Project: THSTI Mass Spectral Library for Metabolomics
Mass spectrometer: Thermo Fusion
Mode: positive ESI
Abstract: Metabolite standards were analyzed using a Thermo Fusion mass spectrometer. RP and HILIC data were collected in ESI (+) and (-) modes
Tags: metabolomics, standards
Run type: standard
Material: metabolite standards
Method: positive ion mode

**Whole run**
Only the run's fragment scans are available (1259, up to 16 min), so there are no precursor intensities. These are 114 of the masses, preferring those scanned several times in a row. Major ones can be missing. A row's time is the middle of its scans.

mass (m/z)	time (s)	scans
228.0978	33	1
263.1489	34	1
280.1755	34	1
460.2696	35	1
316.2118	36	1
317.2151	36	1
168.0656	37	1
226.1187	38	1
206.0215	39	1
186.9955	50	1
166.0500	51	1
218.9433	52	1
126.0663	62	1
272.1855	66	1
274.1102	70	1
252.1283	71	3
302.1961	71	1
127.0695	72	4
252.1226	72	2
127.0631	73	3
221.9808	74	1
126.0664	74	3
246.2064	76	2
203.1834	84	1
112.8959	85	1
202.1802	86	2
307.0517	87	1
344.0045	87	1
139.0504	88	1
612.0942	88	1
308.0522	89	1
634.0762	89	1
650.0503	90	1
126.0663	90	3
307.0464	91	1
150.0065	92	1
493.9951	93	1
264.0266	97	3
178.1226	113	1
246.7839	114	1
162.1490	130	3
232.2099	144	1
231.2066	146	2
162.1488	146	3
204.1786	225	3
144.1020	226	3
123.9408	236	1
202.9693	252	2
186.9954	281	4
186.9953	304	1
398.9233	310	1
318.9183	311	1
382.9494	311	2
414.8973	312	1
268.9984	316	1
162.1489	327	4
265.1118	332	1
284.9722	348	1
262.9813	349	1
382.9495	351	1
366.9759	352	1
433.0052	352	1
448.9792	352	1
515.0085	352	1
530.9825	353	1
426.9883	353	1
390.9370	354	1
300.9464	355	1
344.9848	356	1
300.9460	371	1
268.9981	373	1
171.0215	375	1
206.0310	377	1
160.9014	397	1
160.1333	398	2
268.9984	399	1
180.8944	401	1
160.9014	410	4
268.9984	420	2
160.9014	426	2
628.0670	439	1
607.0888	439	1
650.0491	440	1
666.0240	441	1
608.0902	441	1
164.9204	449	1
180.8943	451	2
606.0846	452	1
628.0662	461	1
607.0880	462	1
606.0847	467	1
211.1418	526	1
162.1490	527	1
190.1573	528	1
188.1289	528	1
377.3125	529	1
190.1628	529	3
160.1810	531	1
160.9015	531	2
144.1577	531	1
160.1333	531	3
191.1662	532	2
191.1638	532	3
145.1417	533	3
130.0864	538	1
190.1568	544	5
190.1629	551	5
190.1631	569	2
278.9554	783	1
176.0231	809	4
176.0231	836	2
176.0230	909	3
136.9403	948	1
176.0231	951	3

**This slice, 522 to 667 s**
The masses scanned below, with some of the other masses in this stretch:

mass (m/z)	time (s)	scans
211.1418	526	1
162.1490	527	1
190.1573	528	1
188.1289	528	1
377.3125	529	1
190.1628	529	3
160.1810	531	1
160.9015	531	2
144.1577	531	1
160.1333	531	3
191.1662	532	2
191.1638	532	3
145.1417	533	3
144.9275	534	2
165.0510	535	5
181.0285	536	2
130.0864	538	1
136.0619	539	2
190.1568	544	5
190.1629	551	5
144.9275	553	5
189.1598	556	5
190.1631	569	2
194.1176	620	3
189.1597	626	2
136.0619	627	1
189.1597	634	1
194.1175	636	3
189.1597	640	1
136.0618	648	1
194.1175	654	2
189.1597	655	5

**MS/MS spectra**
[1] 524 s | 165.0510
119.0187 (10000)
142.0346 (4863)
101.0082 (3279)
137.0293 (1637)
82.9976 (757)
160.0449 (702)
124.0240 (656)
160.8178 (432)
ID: Likely magnesium adduct ion: MgC6H9N2O2+. Confidence 0.76.

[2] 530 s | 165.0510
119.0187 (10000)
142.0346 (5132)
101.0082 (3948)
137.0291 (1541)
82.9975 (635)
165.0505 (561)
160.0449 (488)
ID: Likely magnesium adduct ion: MgC6H9N2O2+. Confidence 0.76.

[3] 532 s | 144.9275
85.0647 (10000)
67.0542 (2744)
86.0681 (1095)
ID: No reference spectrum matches. Formula: undetermined.

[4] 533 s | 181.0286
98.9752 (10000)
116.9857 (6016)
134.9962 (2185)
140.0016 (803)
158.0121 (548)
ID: Likely calcium adduct ion: CaC6H9N2O2+. Confidence 0.89.

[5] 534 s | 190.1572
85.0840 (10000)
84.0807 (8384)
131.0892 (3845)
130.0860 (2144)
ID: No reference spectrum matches. Formula: undetermined. By mass alone: 84.0807 C5H10N+. Possible markers: 84.0807 (lysine or pipecolate immonium).

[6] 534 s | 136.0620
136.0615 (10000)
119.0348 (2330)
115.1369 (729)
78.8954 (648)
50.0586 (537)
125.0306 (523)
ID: The ion is C5H6N5+.

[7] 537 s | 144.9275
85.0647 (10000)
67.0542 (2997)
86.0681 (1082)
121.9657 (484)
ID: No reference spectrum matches. Formula: undetermined.

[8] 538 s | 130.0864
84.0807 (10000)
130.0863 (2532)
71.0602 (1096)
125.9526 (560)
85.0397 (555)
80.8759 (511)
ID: The ion is C6H12NO2+. May be an in-source fragment. Confidence 1.00.
Peaks:
84.0807 C5H10N+
130.0863 precursor

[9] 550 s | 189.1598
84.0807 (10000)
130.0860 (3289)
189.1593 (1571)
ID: The ion is C9H21N2O2+. Confidence 1.00. Likely class: Carboxylic acids and derivatives.
Peaks:
84.0807 C5H10N+
130.0860 C6H12NO2+
189.1593 precursor

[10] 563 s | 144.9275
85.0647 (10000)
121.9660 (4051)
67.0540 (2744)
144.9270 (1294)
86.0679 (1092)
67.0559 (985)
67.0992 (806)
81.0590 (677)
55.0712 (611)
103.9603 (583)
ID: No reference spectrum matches. Formula: undetermined.

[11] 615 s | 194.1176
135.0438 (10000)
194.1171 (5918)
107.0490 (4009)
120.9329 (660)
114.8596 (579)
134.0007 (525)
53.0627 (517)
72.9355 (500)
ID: The ion is C11H16NO2+. Confidence 0.99.
Peaks:
107.0490 C7H7O+
135.0438 C8H7O2+
194.1171 precursor

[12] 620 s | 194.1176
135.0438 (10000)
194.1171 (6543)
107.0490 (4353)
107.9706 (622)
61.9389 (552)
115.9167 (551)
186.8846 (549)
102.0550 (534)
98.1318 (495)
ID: The ion is C11H16NO2+. Confidence 0.99.
Peaks:
102.0550 C4H8NO2+
107.0490 C7H7O+
135.0438 C8H7O2+
194.1171 precursor

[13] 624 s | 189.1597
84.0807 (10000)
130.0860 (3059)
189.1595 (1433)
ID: The ion is C9H21N2O2+. Confidence 1.00. Likely class: Carboxylic acids and derivatives.
Peaks:
84.0807 C5H10N+
130.0860 C6H12NO2+
189.1595 precursor

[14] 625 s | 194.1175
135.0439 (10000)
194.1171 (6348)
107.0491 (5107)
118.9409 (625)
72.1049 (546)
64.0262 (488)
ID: The ion is C11H16NO2+. Confidence 1.00.
Peaks:
107.0491 C7H7O+
135.0439 C8H7O2+
194.1171 precursor

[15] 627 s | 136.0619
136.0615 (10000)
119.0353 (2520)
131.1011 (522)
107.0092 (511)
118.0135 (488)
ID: The ion is C5H6N5+. Confidence 1.00.
Peaks:
119.0353 C5H3N4+
136.0615 precursor

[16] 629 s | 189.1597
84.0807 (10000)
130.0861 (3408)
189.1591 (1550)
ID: The ion is C9H21N2O2+. Confidence 1.00. Likely class: Carboxylic acids and derivatives.
Peaks:
84.0807 C5H10N+
130.0861 C6H12NO2+
189.1591 precursor

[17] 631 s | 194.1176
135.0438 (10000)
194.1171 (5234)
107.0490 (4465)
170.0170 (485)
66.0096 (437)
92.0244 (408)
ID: The ion is C11H16NO2+. Confidence 0.99.
Peaks:
107.0490 C7H7O+
135.0438 C8H7O2+
194.1171 precursor

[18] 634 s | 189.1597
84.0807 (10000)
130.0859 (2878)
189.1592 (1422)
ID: The ion is C9H21N2O2+. Confidence 1.00.
Peaks:
84.0807 C5H10N+
130.0859 C6H12NO2+
189.1592 precursor

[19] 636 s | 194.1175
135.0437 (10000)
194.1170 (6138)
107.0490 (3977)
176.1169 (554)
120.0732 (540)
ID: The ion is C11H16NO2+. Confidence 0.99.
Peaks:
107.0490 C7H7O+
135.0437 C8H7O2+
194.1170 precursor

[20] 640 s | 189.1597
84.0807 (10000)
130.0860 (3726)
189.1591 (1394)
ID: The ion is C9H21N2O2+. Confidence 1.00. Likely class: Carboxylic acids and derivatives.
Peaks:
84.0807 C5H10N+
130.0860 C6H12NO2+
189.1591 precursor

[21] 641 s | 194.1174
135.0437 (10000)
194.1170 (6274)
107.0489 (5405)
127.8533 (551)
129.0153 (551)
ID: The ion is C11H16NO2+. Confidence 0.99.
Peaks:
107.0489 C7H7O+
135.0437 C8H7O2+
194.1170 precursor

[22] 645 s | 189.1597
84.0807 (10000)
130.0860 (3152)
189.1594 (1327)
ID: The ion is C9H21N2O2+. Confidence 1.00. Likely class: Carboxylic acids and derivatives.
Peaks:
84.0807 C5H10N+
130.0860 C6H12NO2+
189.1594 precursor

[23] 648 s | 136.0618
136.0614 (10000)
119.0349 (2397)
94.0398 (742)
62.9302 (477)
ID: The ion is C5H6N5+. Confidence 1.00.
Peaks:
94.0398 C4H4N3+
119.0349 C5H3N4+
136.0614 precursor

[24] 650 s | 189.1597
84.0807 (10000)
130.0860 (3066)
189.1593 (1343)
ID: The ion is C9H21N2O2+. Confidence 1.00. Likely class: Carboxylic acids and derivatives.
Peaks:
84.0807 C5H10N+
130.0860 C6H12NO2+
189.1593 precursor

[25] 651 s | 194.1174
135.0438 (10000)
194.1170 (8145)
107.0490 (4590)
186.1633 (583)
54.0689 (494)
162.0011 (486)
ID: The ion is C11H16NO2+. Confidence 1.00.
Peaks:
107.0490 C7H7O+
135.0438 C8H7O2+
194.1170 precursor

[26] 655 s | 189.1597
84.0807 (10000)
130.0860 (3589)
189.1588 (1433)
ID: The ion is C9H21N2O2+. Confidence 1.00.
Peaks:
84.0807 C5H10N+
130.0860 C6H12NO2+
189.1588 precursor

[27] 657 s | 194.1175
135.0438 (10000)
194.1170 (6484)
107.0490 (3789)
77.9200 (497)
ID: The ion is C11H16NO2+. Confidence 0.99.
Peaks:
107.0490 C7H7O+
135.0438 C8H7O2+
194.1170 precursor

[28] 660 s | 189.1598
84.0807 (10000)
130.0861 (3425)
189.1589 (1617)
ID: The ion is C9H21N2O2+. Confidence 1.00. Likely class: Carboxylic acids and derivatives.
Peaks:
84.0807 C5H10N+
130.0861 C6H12NO2+
189.1589 precursor

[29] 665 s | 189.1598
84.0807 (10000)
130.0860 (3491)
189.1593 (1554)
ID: The ion is C9H21N2O2+. Confidence 1.00.
Peaks:
84.0807 C5H10N+
130.0860 C6H12NO2+
189.1593 precursor

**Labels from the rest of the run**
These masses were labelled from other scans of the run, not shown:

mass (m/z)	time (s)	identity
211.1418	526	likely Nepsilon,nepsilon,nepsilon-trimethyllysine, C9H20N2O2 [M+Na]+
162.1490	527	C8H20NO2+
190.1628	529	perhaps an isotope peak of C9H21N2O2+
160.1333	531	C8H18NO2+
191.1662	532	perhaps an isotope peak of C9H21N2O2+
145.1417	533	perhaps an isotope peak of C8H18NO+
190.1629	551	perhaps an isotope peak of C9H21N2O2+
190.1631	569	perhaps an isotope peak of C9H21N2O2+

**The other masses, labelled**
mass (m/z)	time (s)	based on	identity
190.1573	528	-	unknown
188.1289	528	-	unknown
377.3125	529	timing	probably [2M+H]+ of the molecule that gives 211.1418 (likely Nepsilon,nepsilon,nepsilon-trimethyllysine)
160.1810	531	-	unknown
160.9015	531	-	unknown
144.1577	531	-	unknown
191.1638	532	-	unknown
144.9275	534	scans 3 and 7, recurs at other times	unknown (perhaps background, or a peak's tail)
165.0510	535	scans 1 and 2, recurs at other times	probably a magnesium adduct ion (perhaps background, or a peak's tail)
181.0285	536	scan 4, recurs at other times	probably a calcium adduct ion (perhaps background, or a peak's tail)
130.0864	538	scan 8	C6H12NO2+
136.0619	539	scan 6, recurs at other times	probably C5H6N5+ (perhaps background, or a peak's tail)
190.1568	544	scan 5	unknown
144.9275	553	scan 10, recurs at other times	unknown (perhaps background, or a peak's tail)
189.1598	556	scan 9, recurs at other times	C9H21N2O2+ (perhaps background, or a peak's tail)
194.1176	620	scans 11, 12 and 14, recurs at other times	C11H16NO2+ (perhaps background, or a peak's tail)
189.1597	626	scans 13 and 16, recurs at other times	C9H21N2O2+ (perhaps background, or a peak's tail)
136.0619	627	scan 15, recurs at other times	C5H6N5+ (perhaps background, or a peak's tail)
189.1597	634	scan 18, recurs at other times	C9H21N2O2+ (perhaps background, or a peak's tail)
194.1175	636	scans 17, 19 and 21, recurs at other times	C11H16NO2+ (perhaps background, or a peak's tail)
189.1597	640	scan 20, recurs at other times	C9H21N2O2+ (perhaps background, or a peak's tail)
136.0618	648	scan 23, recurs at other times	C5H6N5+ (perhaps background, or a peak's tail)
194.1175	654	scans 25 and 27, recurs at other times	C11H16NO2+ (perhaps background, or a peak's tail)
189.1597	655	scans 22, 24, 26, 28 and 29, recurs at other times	C9H21N2O2+ (perhaps background, or a peak's tail)

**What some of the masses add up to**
- At 526 s, 2 masses probably come from one molecule, likely Nepsilon,nepsilon,nepsilon-trimethyllysine (C9H20N2O2): 211.1418 [M+Na]+ and 377.3125 [2M+H]+.